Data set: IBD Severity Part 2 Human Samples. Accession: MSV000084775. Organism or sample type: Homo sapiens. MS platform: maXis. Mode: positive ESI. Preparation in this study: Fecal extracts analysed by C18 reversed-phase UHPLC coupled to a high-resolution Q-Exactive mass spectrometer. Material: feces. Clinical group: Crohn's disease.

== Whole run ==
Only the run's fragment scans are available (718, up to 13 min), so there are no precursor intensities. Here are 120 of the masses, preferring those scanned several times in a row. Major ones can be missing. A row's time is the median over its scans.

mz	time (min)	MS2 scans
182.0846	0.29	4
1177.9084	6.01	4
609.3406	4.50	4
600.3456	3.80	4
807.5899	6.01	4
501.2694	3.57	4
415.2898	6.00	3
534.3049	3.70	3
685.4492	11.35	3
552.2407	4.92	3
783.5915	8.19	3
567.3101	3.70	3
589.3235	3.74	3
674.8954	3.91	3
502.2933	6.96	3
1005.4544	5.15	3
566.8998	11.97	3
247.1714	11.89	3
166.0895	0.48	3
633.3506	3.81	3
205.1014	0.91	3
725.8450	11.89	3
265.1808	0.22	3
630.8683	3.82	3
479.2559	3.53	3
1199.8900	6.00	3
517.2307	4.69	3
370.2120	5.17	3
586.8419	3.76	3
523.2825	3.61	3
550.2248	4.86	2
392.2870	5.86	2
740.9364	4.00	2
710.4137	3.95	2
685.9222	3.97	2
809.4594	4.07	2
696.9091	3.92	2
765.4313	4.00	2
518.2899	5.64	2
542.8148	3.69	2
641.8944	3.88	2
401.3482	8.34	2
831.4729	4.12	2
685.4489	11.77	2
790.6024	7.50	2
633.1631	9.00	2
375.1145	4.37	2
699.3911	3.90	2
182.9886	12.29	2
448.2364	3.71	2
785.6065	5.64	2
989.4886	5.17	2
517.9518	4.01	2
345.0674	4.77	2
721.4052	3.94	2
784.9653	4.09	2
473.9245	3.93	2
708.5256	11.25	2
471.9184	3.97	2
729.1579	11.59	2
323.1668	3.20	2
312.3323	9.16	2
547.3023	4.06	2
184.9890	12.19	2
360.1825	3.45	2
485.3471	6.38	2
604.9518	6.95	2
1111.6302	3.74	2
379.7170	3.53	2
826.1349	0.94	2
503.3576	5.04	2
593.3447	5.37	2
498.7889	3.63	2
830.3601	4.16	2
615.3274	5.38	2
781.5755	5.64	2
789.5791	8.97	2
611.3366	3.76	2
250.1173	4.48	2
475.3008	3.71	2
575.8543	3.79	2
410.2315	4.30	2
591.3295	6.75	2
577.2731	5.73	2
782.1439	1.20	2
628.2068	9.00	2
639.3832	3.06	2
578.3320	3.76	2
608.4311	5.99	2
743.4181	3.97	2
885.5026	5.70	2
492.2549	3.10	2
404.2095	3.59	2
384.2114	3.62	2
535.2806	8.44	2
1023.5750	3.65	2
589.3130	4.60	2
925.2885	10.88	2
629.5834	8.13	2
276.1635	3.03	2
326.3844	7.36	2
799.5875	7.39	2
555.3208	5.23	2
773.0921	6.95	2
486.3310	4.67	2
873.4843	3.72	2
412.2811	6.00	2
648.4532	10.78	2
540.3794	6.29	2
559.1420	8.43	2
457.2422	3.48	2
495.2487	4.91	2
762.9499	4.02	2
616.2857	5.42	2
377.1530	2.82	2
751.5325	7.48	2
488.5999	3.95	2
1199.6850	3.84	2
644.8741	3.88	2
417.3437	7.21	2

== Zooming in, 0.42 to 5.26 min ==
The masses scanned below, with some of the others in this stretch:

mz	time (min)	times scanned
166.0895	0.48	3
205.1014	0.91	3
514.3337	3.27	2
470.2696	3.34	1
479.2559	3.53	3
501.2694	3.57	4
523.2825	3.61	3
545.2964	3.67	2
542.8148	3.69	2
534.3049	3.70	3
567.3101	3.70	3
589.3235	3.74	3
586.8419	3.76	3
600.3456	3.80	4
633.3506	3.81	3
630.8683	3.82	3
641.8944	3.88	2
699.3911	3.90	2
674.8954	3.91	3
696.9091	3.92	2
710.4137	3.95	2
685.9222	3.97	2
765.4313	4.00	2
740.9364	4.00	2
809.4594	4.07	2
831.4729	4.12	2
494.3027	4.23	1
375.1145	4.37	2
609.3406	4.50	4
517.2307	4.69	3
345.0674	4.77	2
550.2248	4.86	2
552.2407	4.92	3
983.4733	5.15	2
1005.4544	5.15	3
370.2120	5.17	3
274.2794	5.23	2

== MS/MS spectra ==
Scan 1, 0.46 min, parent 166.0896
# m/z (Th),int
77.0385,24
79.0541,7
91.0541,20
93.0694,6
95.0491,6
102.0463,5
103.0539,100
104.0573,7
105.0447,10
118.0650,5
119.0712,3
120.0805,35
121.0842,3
Tentatively Phenylalanine, NC(Cc1ccccc1)C(=O)O or a related isomer (C9H11NO2, [M+H]+).
Chance of each structure for C9H11NO2 [M+H]+: Phenylalanine, NC(Cc1ccccc1)C(=O)O (0.36); something else (0.64)
Annotated peaks: m/z 77.0385 C6H5+ loss of C3H7NO2; m/z 79.0541 C6H7+ loss of C3H5NO2; m/z 91.0541 C7H7+ loss of C2H5NO2; m/z 93.0694 C7H9+ loss of C2H3NO2; m/z 95.0491 C6H7O+ loss of C3H5NO; m/z 103.0539 C8H7+ loss of CH5NO2; m/z 118.0650 C8H8N+ loss of CH4O2; m/z 120.0805 C8H10N+ loss of CH2O2

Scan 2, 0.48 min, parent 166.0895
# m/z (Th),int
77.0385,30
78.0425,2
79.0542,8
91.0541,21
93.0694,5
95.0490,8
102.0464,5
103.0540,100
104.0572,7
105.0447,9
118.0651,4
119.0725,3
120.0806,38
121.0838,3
Tentatively Phenylalanine, NC(Cc1ccccc1)C(=O)O or a related isomer (C9H11NO2, [M+H]+).
Chance of each structure for C9H11NO2 [M+H]+: Phenylalanine, NC(Cc1ccccc1)C(=O)O (0.36); something else (0.64)
Annotated peaks: m/z 77.0385 C6H5+ loss of C3H7NO2; m/z 79.0542 C6H7+ loss of C3H5NO2; m/z 91.0541 C7H7+ loss of C2H5NO2; m/z 93.0694 C7H9+ loss of C2H3NO2; m/z 95.0490 C6H7O+ loss of C3H5NO; m/z 103.0540 C8H7+ loss of CH5NO2; m/z 120.0806 C8H10N+ loss of CH2O2

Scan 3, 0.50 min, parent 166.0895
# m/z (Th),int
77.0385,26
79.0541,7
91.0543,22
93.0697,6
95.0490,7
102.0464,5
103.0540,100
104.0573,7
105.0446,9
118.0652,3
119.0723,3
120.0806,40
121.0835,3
Tentatively Phenylalanine, NC(Cc1ccccc1)C(=O)O or a related isomer (C9H11NO2, [M+H]+).
Chance of each structure for C9H11NO2 [M+H]+: Phenylalanine, NC(Cc1ccccc1)C(=O)O (0.36); something else (0.64)
Annotated peaks: m/z 77.0385 C6H5+ loss of C3H7NO2; m/z 79.0541 C6H7+ loss of C3H5NO2; m/z 91.0543 C7H7+ loss of C2H5NO2; m/z 93.0697 C7H9+ loss of C2H3NO2; m/z 95.0490 C6H7O+ loss of C3H5NO; m/z 103.0540 C8H7+ loss of CH5NO2; m/z 120.0806 C8H10N+ loss of CH2O2

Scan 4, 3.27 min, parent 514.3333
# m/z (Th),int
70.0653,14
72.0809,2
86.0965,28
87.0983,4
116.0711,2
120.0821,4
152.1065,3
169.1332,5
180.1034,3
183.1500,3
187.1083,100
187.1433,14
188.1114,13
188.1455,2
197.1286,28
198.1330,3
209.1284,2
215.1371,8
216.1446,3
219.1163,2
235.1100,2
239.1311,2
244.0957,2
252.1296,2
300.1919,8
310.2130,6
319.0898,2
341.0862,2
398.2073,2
Best ion formula, uncertain: C24H44N5O7+.
Annotated peaks: m/z 70.0653 C4H8N+; m/z 86.0965 C5H12N+; m/z 169.1332 C9H17N2O+; m/z 187.1083 C8H15N2O3+; m/z 187.1433 C9H19N2O2+; m/z 197.1286 C10H17N2O2+; m/z 215.1371 C10H19N2O3+; m/z 300.1919 C14H26N3O4+

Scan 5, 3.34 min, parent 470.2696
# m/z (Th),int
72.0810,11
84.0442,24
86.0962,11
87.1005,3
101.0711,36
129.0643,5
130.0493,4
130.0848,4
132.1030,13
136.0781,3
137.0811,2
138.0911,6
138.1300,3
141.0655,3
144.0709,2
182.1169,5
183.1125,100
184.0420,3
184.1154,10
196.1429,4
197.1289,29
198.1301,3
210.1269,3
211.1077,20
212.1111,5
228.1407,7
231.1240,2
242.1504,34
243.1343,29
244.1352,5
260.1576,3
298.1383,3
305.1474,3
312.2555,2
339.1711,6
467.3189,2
Ion C26H36N3O5+, likely [M+H]+ of C26H35N3O5; structure open. A better scan would help confirm this.
Annotated peaks: m/z 72.0810 C4H10N+; m/z 84.0442 C4H6NO+; m/z 86.0962 C5H12N+; m/z 101.0711 C4H9N2O+; m/z 129.0643 C5H9N2O2+; m/z 132.1030 C6H14NO2+; m/z 138.0911 C8H12NO+; m/z 182.1169 C10H16NO2+; m/z 183.1125 C9H15N2O2+; m/z 197.1289 C10H17N2O2+; m/z 211.1077 C10H15N2O3+

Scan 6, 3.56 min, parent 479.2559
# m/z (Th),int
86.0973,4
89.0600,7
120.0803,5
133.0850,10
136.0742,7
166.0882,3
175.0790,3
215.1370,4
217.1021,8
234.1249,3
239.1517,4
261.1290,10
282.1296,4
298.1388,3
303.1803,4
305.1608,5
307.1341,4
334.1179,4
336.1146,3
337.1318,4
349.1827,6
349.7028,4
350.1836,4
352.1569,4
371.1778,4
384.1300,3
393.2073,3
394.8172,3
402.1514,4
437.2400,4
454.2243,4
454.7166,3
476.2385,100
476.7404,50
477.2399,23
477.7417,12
Best ion formula, uncertain: C23H35N4O7+. This spectrum alone may not be enough to confirm it.

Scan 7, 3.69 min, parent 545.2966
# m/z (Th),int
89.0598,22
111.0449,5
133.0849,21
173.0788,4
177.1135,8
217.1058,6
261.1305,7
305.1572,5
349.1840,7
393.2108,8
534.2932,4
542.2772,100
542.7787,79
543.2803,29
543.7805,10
Best ion formula, uncertain: C38H38N2Na+. Another ion of the same compound would help confirm this.

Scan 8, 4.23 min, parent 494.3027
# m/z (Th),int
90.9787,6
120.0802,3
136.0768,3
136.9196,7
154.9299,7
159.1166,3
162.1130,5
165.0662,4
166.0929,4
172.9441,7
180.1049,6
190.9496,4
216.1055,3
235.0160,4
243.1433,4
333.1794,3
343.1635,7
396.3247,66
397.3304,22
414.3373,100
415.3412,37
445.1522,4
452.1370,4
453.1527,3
Ion C27H44NO5S+, likely [M+H]+ of C27H43NO5S; structure open.
Annotated peaks: m/z 162.1130 C7H16NO3+; m/z 180.1049 C7H18NO2S+; m/z 396.3247 C27H42NO+ loss of H2O4S; m/z 414.3373 C27H44NO2+ loss of SO3

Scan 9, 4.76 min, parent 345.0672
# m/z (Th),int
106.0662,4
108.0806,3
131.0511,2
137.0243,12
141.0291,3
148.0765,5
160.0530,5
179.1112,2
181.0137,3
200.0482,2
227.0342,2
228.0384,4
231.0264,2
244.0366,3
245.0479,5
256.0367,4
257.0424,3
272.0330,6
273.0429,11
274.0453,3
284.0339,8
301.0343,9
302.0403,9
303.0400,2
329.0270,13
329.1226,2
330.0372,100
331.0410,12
Best ion formula, uncertain: C17H13O8+.
Annotated peaks: m/z 137.0243 C7H5O3+; m/z 301.0343 C15H9O7+ loss of C2H4O; m/z 329.0270 C16H9O8+ loss of CH4

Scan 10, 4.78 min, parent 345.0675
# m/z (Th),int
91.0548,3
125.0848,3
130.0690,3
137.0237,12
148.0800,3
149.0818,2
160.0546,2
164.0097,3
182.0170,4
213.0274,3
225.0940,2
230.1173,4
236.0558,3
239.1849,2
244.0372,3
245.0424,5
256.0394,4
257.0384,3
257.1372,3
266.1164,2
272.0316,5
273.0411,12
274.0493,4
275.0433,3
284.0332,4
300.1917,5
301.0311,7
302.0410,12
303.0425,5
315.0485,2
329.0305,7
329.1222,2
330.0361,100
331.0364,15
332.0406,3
Best ion formula, uncertain: C17H13O8+.
Annotated peaks: m/z 137.0237 C7H5O3+; m/z 245.0424 C13H9O5+; m/z 273.0411 C14H9O6+ loss of C3H4O2; m/z 301.0311 C15H9O7+ loss of C2H4O; m/z 329.0305 C16H9O8+ loss of CH4

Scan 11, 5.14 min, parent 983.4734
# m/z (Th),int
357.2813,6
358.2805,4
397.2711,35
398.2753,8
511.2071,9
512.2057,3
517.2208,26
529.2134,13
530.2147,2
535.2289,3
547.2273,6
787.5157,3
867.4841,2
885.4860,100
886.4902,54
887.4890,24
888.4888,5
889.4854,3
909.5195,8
Best ion formula, uncertain: C48H80KO14S2+. Another ion of the same compound would help confirm this.
Annotated peaks: m/z 357.2813 C21H41O2S+

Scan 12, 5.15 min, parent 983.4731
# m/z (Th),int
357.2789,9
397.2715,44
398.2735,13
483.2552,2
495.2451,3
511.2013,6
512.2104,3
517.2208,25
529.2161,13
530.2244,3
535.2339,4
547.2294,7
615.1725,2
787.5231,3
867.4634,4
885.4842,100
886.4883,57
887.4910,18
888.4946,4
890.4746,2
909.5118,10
Best ion formula, uncertain: C48H80KO14S2+. Another ion of the same compound would help confirm this.

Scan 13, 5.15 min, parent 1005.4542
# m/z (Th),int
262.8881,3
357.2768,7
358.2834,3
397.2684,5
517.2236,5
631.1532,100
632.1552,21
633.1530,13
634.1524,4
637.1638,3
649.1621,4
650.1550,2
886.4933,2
Best ion formula, uncertain: C48H79KNaO14S2+. Another ion of the same compound would help confirm this.

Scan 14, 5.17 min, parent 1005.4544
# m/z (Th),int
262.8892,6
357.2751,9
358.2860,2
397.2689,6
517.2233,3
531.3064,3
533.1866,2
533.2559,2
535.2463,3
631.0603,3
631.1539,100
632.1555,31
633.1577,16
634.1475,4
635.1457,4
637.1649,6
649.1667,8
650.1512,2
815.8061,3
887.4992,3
Best ion formula, uncertain: C48H79KNaO14S2+. Another ion of the same compound would help confirm this.

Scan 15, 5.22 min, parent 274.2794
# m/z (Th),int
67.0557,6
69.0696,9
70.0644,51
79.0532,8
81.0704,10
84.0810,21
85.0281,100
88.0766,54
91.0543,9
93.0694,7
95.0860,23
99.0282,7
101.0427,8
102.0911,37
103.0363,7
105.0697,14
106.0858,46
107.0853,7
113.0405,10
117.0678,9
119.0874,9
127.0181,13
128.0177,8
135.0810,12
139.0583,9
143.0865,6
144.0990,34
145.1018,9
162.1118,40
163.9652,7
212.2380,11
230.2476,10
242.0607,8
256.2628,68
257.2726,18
Ion C16H36NO2+, likely [M+H]+ of C16H35NO2; structure open.
Chance of each structure: Lauryldiethanolamine, CCCCCCCCCCCCN(CCO)CCO as [M+H]+ (0.20); Palmitic acid, CCCCCCCCCCCCCCCC(=O)O as [M+NH4]+ (0.11); something else (0.69)
Annotated peaks: m/z 67.0557 C5H7+; m/z 69.0696 C5H9+; m/z 70.0644 C4H8N+; m/z 79.0532 C6H7+; m/z 81.0704 C6H9+; m/z 84.0810 C5H10N+; m/z 88.0766 C4H10NO+; m/z 93.0694 C7H9+; m/z 95.0860 C7H11+; m/z 102.0911 C5H12NO+; m/z 106.0858 C4H12NO2+; m/z 107.0853 C8H11+; m/z 212.2380 C14H30N+ loss of C2H6O2; m/z 230.2476 C14H32NO+ loss of C2H4O; m/z 256.2628 C16H34NO+ loss of H2O

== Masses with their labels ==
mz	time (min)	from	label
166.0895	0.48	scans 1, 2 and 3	tentatively Phenylalanine or an isomer, C9H11NO2 [M+H]+
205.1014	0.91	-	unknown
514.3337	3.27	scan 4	tentatively C24H44N5O7+
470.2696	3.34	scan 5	probably C26H35N3O5 [M+H]+
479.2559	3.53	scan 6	tentatively C23H35N4O7+
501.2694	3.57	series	probably an ethoxylated polymer, in a series with steps of C2H4O
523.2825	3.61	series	probably an ethoxylated polymer, in a series with steps of C2H4O
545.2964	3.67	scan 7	tentatively C38H38N2Na+
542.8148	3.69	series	probably an ethoxylated polymer, in a series with steps of C2H4O
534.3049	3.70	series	probably an ethoxylated polymer, in a series with steps of C2H4O
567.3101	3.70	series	probably an ethoxylated polymer, in a series with steps of C2H4O
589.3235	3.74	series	probably an ethoxylated polymer, in a series with steps of C2H4O
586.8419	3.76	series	probably an ethoxylated polymer, in a series with steps of C2H4O
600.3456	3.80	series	probably an ethoxylated polymer, in a series with steps of C2H4O
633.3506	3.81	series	probably an ethoxylated polymer, in a series with steps of C2H4O
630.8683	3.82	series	probably an ethoxylated polymer, in a series with steps of C2H4O
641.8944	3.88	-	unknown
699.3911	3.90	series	probably an ethoxylated polymer, in a series with steps of C2H4O
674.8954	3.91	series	probably an ethoxylated polymer, in a series with steps of C2H4O
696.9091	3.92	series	probably an ethoxylated polymer, in a series with steps of C2H4O
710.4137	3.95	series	probably an ethoxylated polymer, in a series with steps of C2H4O
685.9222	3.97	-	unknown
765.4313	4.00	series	probably an ethoxylated polymer, in a series with steps of C2H4O
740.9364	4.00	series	probably an ethoxylated polymer, in a series with steps of C2H4O
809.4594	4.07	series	probably an ethoxylated polymer, in a series with steps of C2H4O
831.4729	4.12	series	probably an ethoxylated polymer, in a series with steps of C2H4O
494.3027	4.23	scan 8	probably C27H43NO5S [M+H]+
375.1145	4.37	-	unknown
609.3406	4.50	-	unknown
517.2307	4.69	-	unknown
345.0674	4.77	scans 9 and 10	tentatively C17H13O8+
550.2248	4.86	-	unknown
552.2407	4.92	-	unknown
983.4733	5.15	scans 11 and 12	tentatively C48H80KO14S2+
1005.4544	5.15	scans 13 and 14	tentatively C48H79KNaO14S2+
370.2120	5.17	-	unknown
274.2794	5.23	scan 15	probably C16H35NO2 [M+H]+